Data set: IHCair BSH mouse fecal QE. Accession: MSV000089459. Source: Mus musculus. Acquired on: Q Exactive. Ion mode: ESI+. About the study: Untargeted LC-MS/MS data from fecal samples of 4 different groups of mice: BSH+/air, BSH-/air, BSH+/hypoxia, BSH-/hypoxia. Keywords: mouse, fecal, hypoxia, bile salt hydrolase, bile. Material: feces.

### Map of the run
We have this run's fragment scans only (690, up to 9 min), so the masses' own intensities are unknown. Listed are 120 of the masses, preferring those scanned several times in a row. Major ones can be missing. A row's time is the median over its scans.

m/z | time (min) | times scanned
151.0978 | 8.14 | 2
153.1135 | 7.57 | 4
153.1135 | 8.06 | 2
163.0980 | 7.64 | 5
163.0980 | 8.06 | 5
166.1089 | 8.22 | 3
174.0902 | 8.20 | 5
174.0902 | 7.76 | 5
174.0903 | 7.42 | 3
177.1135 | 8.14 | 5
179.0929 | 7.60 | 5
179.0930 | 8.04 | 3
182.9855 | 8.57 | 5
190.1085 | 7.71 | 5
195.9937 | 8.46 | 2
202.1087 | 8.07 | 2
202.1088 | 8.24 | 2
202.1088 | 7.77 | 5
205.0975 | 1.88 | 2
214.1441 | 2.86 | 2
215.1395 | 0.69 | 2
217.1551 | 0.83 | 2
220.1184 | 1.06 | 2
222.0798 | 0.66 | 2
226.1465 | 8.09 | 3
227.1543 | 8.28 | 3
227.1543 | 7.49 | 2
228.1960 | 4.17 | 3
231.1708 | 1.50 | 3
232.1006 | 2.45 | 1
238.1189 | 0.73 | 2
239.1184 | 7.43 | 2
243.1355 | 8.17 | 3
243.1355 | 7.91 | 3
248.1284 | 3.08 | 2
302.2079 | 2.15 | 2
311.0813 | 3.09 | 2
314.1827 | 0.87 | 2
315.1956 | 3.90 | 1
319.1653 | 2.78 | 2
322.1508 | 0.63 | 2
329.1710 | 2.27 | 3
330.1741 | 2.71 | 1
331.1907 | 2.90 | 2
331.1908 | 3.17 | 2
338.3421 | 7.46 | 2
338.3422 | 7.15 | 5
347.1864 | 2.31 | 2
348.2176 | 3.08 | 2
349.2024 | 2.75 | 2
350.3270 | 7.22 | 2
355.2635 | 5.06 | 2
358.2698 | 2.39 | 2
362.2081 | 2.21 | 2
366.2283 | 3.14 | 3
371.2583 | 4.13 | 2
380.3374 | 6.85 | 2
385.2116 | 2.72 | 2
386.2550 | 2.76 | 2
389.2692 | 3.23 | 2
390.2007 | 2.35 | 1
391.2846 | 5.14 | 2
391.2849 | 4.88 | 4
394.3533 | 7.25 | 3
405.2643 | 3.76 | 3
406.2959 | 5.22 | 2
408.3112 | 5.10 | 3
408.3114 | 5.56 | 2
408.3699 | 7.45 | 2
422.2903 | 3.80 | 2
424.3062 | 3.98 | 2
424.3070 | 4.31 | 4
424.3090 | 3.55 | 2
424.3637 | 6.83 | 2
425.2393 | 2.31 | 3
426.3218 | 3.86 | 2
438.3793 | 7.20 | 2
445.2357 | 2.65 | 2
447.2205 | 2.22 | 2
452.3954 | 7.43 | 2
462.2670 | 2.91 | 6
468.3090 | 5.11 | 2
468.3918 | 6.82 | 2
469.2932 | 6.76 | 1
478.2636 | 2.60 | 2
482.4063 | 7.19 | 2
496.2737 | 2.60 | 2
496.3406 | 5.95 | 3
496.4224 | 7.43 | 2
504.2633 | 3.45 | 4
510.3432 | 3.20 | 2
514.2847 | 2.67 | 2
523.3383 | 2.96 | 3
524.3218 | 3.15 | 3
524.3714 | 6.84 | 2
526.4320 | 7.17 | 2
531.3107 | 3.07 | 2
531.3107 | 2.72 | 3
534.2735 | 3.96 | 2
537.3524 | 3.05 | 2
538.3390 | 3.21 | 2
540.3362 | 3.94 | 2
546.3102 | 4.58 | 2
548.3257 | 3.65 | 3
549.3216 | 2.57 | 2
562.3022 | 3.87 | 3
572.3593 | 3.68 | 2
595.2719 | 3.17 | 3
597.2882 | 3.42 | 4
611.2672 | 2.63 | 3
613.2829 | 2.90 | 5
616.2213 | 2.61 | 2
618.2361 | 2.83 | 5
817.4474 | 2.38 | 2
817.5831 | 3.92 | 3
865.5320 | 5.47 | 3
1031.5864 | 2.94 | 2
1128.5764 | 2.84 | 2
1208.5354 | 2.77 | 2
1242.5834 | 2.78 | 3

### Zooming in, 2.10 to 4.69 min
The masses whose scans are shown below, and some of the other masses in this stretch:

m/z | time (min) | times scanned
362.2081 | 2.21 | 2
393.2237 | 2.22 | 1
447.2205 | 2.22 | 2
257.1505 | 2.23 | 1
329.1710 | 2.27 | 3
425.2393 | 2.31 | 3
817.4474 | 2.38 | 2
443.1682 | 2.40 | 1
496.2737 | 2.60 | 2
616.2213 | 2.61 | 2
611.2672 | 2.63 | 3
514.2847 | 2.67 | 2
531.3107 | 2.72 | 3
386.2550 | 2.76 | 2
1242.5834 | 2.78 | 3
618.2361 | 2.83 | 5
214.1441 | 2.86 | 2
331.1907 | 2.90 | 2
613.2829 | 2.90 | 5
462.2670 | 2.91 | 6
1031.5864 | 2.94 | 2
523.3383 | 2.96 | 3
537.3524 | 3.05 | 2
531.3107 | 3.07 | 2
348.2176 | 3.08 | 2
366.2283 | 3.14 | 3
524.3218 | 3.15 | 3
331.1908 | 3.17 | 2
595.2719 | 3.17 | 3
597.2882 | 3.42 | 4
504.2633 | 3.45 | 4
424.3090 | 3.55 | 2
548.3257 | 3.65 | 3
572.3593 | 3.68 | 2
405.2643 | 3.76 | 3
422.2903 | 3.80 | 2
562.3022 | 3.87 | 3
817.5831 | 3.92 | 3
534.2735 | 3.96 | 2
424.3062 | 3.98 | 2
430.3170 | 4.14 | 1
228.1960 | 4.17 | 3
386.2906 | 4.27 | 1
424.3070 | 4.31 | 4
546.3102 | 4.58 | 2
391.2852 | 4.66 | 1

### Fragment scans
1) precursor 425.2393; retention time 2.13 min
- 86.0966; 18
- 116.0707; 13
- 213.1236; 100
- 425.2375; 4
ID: Best ion formula, uncertain: C20H33N4O6+. Likely class: Polypeptides.
Assigned peaks: 425.2375 = C20H33N4O6+ (precursor) | 213.1236 = C10H17N2O3+ | 116.0707 = C5H10NO2+ | 86.0966 = C5H12N+

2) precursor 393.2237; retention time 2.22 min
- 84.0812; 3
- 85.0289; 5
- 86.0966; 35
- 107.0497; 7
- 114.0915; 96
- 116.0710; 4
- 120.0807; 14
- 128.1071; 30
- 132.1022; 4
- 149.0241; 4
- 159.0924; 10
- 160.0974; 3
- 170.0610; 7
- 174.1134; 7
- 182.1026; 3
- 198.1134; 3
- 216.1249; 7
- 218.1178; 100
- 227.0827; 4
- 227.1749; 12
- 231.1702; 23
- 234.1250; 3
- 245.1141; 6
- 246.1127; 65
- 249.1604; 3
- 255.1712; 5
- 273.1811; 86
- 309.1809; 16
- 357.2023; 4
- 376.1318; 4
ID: Best ion formula, uncertain: C17H33N2O8+.
Assigned peaks: 357.2023 = C17H29N2O6+ (loss of 2 H2O) | 309.1809 = C16H25N2O4+ | 273.1811 = C13H25N2O4+ | 255.1712 = C13H23N2O3+ | 246.1127 = C14H16NO3+ | 245.1141 = C10H17N2O5+ | 231.1702 = C11H23N2O3+ | 227.1749 = C12H23N2O2+ | 174.1134 = C8H16NO3+ | 170.0610 = C11H8NO+ | 159.0924 = C10H11N2+ | 149.0241 = C8H5O3+ | 128.1071 = C7H14NO+ | 120.0807 = C8H10N+ | 114.0915 = C6H12NO+ | 107.0497 = C7H7O+ | 86.0966 = C5H12N+ | 85.0289 = C4H5O2+

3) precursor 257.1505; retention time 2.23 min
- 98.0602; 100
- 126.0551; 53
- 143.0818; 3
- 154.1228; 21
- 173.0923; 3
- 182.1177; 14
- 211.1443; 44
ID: Likely formula C12H20N2O4 ([M+H]+, ion C12H21N2O4+). Likely class: Carboxylic acids and derivatives.
Assigned peaks: 211.1443 = C11H19N2O2+ (loss of CH2O2) | 182.1177 = C10H16NO2+ (loss of C2H5NO2) | 154.1228 = C9H16NO+ | 126.0551 = C6H8NO2+ | 98.0602 = C5H8NO+
Candidates for C12H20N2O4 [M+H]+, with the chance of each: CCC(C)C(NC(=O)CN1CCCC1=O)C(=O)O: 0.16 | CCC(C)C(NC(=O)C1CCCN1C=O)C(=O)O (in silico): 0.12 | something else: 0.72

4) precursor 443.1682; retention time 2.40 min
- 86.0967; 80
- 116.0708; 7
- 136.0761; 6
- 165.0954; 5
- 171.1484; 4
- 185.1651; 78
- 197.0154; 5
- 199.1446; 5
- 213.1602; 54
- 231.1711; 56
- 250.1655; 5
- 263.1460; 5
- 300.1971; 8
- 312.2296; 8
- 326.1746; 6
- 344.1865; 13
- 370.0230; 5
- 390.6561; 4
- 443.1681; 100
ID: Small ions: 136.0761 C8H10NO+, 116.0708 C5H10NO2+, 86.0967 C5H12N+. Often a marker: 86.0967 (leucine or isoleucine immonium); isomers are possible.

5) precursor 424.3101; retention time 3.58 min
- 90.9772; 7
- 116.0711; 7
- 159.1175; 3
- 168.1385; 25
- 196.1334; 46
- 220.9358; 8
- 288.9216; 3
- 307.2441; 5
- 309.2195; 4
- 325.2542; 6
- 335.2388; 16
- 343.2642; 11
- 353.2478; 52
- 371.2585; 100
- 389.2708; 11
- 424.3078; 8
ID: Small ions: 168.1385 C10H18NO+, 116.0711 C5H10NO2+.

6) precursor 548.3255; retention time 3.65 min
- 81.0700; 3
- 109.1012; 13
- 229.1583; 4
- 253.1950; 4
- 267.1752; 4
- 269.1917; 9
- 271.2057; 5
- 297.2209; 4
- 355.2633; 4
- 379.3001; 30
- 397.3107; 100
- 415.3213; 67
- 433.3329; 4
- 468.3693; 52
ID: Best ion formula, uncertain: C27H50NO8S+.

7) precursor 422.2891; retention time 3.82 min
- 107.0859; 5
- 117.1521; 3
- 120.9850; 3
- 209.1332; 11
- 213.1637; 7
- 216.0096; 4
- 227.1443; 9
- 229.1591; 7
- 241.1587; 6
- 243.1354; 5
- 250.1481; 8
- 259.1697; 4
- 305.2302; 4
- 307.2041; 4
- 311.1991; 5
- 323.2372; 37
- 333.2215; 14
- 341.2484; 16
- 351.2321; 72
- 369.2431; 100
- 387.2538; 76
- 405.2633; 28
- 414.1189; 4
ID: Tentatively 3a-7,12-diketo-cholanic-acid, CC(CCC(=O)O)C1CCC2C3C(=O)CC4CC(O)CCC4(C)C3CC(=O)C12C or a related isomer (C24H36O5, [M+NH4]+). Likely class: Steroids and steroid derivatives.
Assigned peaks: 405.2633 = C24H37O5+ (loss of NH3) | 387.2538 = C24H35O4+ (loss of H2O + NH3) | 369.2431 = C24H33O3+ (loss of 2 H2O + NH3) | 351.2321 = C24H31O2+ | 341.2484 = C23H33O2+ | 333.2215 = C24H29O+ | 323.2372 = C23H31O+ | 259.1697 = C17H23O2+ | 229.1591 = C16H21O+ | 227.1443 = C16H19O+ | 213.1637 = C16H21+ | 209.1332 = C16H17+ | 107.0859 = C8H11+
Candidates for C24H36O5 [M+NH4]+, with the chance of each: 3a-7,12-diketo-cholanic-acid, CC(CCC(=O)O)C1CCC2C3C(=O)CC4CC(O)CCC4(C)C3CC(=O)C12C: 0.45 | something else: 0.55

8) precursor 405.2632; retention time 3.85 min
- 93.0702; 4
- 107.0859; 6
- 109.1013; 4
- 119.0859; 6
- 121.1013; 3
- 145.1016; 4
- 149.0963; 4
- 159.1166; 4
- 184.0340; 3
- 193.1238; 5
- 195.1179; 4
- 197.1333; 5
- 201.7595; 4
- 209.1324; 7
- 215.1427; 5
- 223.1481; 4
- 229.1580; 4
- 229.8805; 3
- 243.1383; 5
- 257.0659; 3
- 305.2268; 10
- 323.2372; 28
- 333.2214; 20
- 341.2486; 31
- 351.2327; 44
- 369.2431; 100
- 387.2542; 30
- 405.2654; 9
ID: Elutes with scan 7, and together they fit one molecule, C24H36O5, as [M+NH4]+ there and [M+H]+ here. Level 3: C24H36O5 | [M+H]+ | 3a-7,12-diketo-cholanic-acid or isomer | CC(CCC(=O)O)C1CCC2C3C(=O)CC4CC(O)CCC4(C)C3CC(=O)C12C. Compound class: Lipids and lipid-like molecules / Steroids and steroid derivatives.
Assigned peaks: 405.2654 = C24H37O5+ (precursor) | 387.2542 = C24H35O4+ (loss of H2O) | 369.2431 = C24H33O3+ (loss of 2 H2O) | 351.2327 = C24H31O2+ (loss of 3 H2O) | 341.2486 = C23H33O2+ (loss of CH2O2 + H2O) | 333.2214 = C24H29O+ | 323.2372 = C23H31O+ | 305.2268 = C23H29+ | 243.1383 = C16H19O2+ | 215.1427 = C15H19O+ | 209.1324 = C16H17+ | 197.1333 = C15H17+ | 195.1179 = C15H15+ | 159.1166 = C12H15+ | 149.0963 = C10H13O+ | 145.1016 = C11H13+ | 121.1013 = C9H13+ | 119.0859 = C9H11+ | 109.1013 = C8H13+ | 107.0859 = C8H11+ | 93.0702 = C7H9+

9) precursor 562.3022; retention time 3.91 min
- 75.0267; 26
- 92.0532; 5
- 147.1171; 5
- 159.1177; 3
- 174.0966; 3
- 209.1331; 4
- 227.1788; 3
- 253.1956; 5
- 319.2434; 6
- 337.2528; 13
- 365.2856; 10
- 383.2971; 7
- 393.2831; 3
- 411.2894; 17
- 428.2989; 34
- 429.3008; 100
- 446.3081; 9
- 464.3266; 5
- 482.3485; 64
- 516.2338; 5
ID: Best ion formula, uncertain: C27H48NO9S+. The call may need more than this one scan.

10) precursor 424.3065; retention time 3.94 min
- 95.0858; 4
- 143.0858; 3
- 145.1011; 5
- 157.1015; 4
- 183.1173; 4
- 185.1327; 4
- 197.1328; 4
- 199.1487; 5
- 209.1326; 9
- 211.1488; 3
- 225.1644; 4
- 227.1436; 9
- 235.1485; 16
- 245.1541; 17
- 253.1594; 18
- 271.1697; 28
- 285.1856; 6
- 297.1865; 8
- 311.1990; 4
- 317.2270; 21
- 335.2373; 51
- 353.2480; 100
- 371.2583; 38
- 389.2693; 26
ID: Tentatively 7-Ketodeoxycholic acid, CC(CCC(=O)O)C1CCC2C3C(=O)CC4CC(O)CCC4(C)C3CC(O)C12C (C24H38O5, [M+NH4]+). Likely class: Steroids and steroid derivatives.
Assigned peaks: 389.2693 = C24H37O4+ (loss of H2O + NH3) | 371.2583 = C24H35O3+ (loss of 2 H2O + NH3) | 353.2480 = C24H33O2+ | 335.2373 = C24H31O+ | 227.1436 = C16H19O+ | 225.1644 = C17H21+ | 209.1326 = C16H17+ | 199.1487 = C15H19+ | 185.1327 = C14H17+ | 145.1011 = C11H13+
Candidates for C24H38O5 [M+NH4]+, with the chance of each: 7-Ketodeoxycholic acid, CC(CCC(=O)O)C1CCC2C3C(=O)CC4CC(O)CCC4(C)C3CC(O)C12C: 0.66 | something else: 0.34

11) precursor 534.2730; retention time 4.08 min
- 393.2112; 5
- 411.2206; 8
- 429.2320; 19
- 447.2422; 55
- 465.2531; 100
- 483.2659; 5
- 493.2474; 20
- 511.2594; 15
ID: Tentative formulas, best first: C23H47NNaO7P2+, score 0.37.

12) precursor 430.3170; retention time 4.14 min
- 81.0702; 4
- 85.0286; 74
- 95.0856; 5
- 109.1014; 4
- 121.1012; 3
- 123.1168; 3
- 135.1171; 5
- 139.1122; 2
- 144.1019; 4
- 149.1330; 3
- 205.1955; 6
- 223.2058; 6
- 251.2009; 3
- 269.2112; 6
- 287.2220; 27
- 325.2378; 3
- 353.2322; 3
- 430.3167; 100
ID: CAR 16:1;O2, C23H43NO6, [M+H]+; acylcarnitine by its class-specific fragments. Only the carbons, unsaturation and extra oxygens of the chain are known.
Assigned peaks: 430.3167 = C23H44NO6+ (precursor) | 353.2322 = C20H33O5+ | 287.2220 = C16H31O4+ | 269.2112 = C16H29O3+ | 223.2058 = C15H27O+ | 205.1955 = C15H25+ | 149.1330 = C11H17+ | 144.1019 = C7H14NO2+ | 135.1171 = C10H15+ | 121.1012 = C9H13+ | 109.1014 = C8H13+ | 95.0856 = C7H11+ | 85.0286 = C4H5O2+ | 81.0702 = C6H9+

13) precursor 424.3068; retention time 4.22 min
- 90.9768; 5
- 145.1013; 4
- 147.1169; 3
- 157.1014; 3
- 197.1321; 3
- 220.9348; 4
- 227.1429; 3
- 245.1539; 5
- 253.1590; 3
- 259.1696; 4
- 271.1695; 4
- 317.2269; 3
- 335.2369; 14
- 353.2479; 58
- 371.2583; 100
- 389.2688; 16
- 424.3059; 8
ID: Tentatively 3-Dehydrocholic acid, CC(CCC(=O)O)C1CCC2C3C(O)CC4CC(=O)CCC4(C)C3CC(O)C12C (C24H38O5, [M+NH4]+). Likely class: Steroids and steroid derivatives.
Assigned peaks: 424.3059 = C24H42NO5+ (precursor) | 389.2688 = C24H37O4+ (loss of H2O + NH3) | 371.2583 = C24H35O3+ (loss of 2 H2O + NH3) | 353.2479 = C24H33O2+ | 335.2369 = C24H31O+ | 145.1013 = C11H13+
Candidates for C24H38O5 [M+NH4]+, with the chance of each: 3-Dehydrocholic acid, CC(CCC(=O)O)C1CCC2C3C(O)CC4CC(=O)CCC4(C)C3CC(O)C12C: 0.66 | something else: 0.34

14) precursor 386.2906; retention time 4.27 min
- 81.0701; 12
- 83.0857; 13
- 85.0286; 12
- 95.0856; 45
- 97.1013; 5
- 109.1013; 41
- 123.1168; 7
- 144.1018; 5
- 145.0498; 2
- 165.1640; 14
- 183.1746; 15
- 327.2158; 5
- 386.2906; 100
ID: Likely formula C21H39NO5 ([M+H]+, ion C21H40NO5+).
Assigned peaks: 386.2906 = C21H40NO5+ (precursor) | 327.2158 = C18H31O5+ (loss of C3H9N) | 183.1746 = C12H23O+ | 165.1640 = C12H21+ | 145.0498 = C6H9O4+ | 144.1018 = C7H14NO2+ | 123.1168 = C9H15+ | 109.1013 = C8H13+ | 97.1013 = C7H13+ | 95.0856 = C7H11+ | 85.0286 = C4H5O2+ | 83.0857 = C6H11+ | 81.0701 = C6H9+

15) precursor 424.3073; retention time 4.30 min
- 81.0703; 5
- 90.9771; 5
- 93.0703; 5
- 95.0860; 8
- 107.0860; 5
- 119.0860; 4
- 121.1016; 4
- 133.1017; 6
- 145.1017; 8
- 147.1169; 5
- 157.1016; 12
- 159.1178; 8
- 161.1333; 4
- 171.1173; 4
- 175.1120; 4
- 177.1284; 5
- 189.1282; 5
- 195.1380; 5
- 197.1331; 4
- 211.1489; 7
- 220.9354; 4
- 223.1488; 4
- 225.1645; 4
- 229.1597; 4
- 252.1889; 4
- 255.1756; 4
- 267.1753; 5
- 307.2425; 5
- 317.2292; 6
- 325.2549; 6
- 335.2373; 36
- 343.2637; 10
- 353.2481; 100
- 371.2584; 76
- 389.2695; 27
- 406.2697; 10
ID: [M+NH4]+ of C24H38O5; probably CC(CCC(=O)O)C1CCC2C3C(=O)C(O)C4CC(O)CCC4(C)C3CCC12C or a near isomer. Likely class: Steroids and steroid derivatives.
Assigned peaks: 389.2695 = C24H37O4+ (loss of H2O + NH3) | 371.2584 = C24H35O3+ (loss of 2 H2O + NH3) | 353.2481 = C24H33O2+ | 343.2637 = C23H35O2+ | 335.2373 = C24H31O+ | 307.2425 = C23H31+ | 229.1597 = C16H21O+ | 211.1489 = C16H19+ | 197.1331 = C15H17+ | 195.1380 = C12H19O2+ | 189.1282 = C13H17O+ | 177.1284 = C12H17O+ | 175.1120 = C12H15O+ | 171.1173 = C13H15+ | 159.1178 = C12H15+ | 157.1016 = C12H13+ | 147.1169 = C11H15+ | 145.1017 = C11H13+ | 133.1017 = C10H13+ | 107.0860 = C8H11+ | 95.0860 = C7H11+ | 93.0703 = C7H9+ | 81.0703 = C6H9+
Candidates for C24H38O5 [M+NH4]+, with the chance of each: CC(CCC(=O)O)C1CCC2C3C(=O)C(O)C4CC(O)CCC4(C)C3CCC12C: 0.14 | something else: 0.86

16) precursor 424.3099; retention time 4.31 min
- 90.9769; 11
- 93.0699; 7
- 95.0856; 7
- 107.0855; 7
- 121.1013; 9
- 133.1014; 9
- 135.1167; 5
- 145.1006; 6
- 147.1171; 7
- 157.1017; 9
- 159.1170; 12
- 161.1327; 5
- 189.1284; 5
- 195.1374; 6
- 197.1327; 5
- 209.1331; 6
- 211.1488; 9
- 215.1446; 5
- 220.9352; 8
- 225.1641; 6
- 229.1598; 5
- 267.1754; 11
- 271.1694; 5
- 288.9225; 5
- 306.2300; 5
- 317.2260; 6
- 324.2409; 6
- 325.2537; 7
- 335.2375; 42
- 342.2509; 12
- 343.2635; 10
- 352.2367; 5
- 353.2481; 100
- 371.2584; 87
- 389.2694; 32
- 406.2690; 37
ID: Small ions: 159.1170 C12H15+, 157.1017 C12H13+, 147.1171 C11H15+, 135.1167 C10H15+, 133.1014 C10H13+, 121.1013 C9H13+, 107.0855 C8H11+, 95.0856 C7H11+, 93.0699 C7H9+.

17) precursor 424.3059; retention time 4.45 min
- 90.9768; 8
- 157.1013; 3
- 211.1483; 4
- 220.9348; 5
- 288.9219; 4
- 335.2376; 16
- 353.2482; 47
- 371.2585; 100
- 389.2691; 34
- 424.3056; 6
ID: Tentatively 3-Dehydrocholic acid, CC(CCC(=O)O)C1CCC2C3C(O)CC4CC(=O)CCC4(C)C3CC(O)C12C (C24H38O5, [M+NH4]+). Likely class: Steroids and steroid derivatives.
Assigned peaks: 424.3056 = C24H42NO5+ (precursor) | 389.2691 = C24H37O4+ (loss of H2O + NH3) | 371.2585 = C24H35O3+ (loss of 2 H2O + NH3) | 353.2482 = C24H33O2+ | 335.2376 = C24H31O+ | 211.1483 = C16H19+
Candidates for C24H38O5 [M+NH4]+, with the chance of each: 3-Dehydrocholic acid, CC(CCC(=O)O)C1CCC2C3C(O)CC4CC(=O)CCC4(C)C3CC(O)C12C: 0.66 | something else: 0.34

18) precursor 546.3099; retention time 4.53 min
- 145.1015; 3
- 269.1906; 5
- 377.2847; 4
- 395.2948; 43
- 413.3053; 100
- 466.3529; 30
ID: Best ion formula, uncertain: C27H48NO8S+.

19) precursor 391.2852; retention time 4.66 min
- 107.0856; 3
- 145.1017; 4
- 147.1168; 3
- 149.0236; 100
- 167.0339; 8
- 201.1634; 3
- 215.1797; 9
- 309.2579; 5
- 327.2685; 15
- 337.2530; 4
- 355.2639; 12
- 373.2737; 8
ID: [M+H]+ of C24H38O4; probably 12-Ketolithocholic acid, CC(CCC(=O)O)C1CCC2C3CCC4CC(O)CCC4(C)C3CC(=O)C12C or a near isomer. Likely class: Steroids and steroid derivatives.
Assigned peaks: 373.2737 = C24H37O3+ (loss of H2O) | 355.2639 = C24H35O2+ (loss of 2 H2O) | 337.2530 = C24H33O+ (loss of 3 H2O) | 327.2685 = C23H35O+ (loss of CH2O2 + H2O) | 309.2579 = C23H33+ | 215.1797 = C16H23+ | 167.0339 = C8H7O4+ | 149.0236 = C8H5O3+
Candidates for C24H38O4 [M+H]+, with the chance of each: 12-Ketolithocholic acid, CC(CCC(=O)O)C1CCC2C3CCC4CC(O)CCC4(C)C3CC(=O)C12C: 0.38 | 7alpha-hydroxy-3-oxo-5beta-cholan-24-oate, CC(CCC(=O)O)C1CCC2C3C(O)CC4CC(=O)CCC4(C)C3CCC12C: 0.08 | 7beta-Hydroxy-12-oxo-5beta-cholan-24-oic Acid, CC(CCC(=O)O)C1CCC2C3C(O)CC4CCCCC4(C)C3CC(=O)C12C: 0.07 | CC(CC(O)C(=O)O)C1CCC2C3CCC4CCCCC4(C)C3CC(=O)C12C: 0.07 | CC12CCC3C(CCC4CC(OC=O)CCC43C)C1CCC2CCCC(=O)O: 0.06 | something else: 0.34

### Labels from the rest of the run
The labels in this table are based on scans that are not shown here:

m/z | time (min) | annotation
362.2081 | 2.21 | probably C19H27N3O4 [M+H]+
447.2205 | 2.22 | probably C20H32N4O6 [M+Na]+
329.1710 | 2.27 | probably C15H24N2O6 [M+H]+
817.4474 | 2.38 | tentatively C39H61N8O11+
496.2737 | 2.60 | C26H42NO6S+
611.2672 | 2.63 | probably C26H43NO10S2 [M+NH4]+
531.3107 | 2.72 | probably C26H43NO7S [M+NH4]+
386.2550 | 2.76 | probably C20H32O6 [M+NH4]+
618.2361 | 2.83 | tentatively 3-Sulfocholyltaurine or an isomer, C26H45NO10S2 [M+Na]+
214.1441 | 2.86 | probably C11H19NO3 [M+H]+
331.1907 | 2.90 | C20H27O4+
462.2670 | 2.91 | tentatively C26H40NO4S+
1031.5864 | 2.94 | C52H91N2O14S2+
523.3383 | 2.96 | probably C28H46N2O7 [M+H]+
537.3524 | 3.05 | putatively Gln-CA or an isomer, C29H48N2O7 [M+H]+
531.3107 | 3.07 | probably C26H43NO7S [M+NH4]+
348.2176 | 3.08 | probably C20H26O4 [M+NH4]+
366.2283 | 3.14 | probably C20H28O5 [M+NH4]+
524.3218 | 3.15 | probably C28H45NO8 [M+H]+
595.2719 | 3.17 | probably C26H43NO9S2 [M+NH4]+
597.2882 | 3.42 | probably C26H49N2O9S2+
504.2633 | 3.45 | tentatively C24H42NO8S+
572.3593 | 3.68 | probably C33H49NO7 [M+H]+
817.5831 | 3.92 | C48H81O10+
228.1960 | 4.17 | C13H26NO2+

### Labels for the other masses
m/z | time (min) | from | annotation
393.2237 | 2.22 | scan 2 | tentatively C17H33N2O8+
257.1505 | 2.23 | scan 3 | probably C12H20N2O4 [M+H]+
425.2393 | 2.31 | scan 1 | tentatively C20H33N4O6+
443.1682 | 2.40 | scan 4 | no label
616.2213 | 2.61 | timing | probably [M+Na]+ of the molecule that gives 611.2672 (C26H43NO10S2)
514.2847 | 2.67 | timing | probably [M+H]+ of the molecule that gives 531.3107 (C26H43NO7S)
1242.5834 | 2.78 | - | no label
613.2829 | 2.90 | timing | probably [M+NH4]+ of the molecule that gives 618.2361 (tentatively 3-Sulfocholyltaurine or an isomer)
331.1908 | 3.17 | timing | probably [M+H-H2O]+ of the molecule that gives 366.2283 (C20H28O5)
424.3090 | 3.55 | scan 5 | no label
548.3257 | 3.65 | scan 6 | tentatively C27H50NO8S+
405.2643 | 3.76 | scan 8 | tentatively 3a-7,12-diketo-cholanic-acid or an isomer, C24H36O5 [M+H]+
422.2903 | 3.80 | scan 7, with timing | probably [M+NH4]+ of the molecule that gives 405.2643 (tentatively 3a-7,12-diketo-cholanic-acid or an isomer)
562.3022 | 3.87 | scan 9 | tentatively C27H48NO9S+
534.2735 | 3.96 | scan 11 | no label
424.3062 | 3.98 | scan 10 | tentatively 7-Ketodeoxycholic acid, C24H38O5 [M+NH4]+
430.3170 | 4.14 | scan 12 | CAR 16:1;O2, C23H43NO6 [M+H]+
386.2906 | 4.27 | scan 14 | probably C21H39NO5 [M+H]+
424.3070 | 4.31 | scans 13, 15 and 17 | likely CC(CCC(=O)O)C1CCC2C3C(=O)C(O)C4CC(O)CCC4(C)C3CCC12C or an isomer, C24H38O5 [M+NH4]+
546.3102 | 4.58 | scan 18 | tentatively C27H48NO8S+
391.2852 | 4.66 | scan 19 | likely 12-Ketolithocholic acid or an isomer, C24H38O4 [M+H]+

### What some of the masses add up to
- At 2.63 min, 2 masses probably come from one molecule, C26H43NO10S2: 611.2672 [M+NH4]+ and 616.2213 [M+Na]+.
- At 2.72 min, 2 masses probably come from one molecule, C26H43NO7S: 531.3107 [M+NH4]+ and 514.2847 [M+H]+.
- At 2.83 min, 2 masses probably come from one molecule, tentatively 3-Sulfocholyltaurine or an isomer (C26H45NO10S2): 618.2361 [M+Na]+ and 613.2829 [M+NH4]+.
- At 3.14 min, 2 masses probably come from one molecule, C20H28O5: 366.2283 [M+NH4]+ and 331.1908 [M+H-H2O]+.
- At 3.76 min, 2 masses probably come from one molecule, tentatively 3a-7,12-diketo-cholanic-acid or an isomer (C24H36O5): 405.2643 [M+H]+ and 422.2903 [M+NH4]+.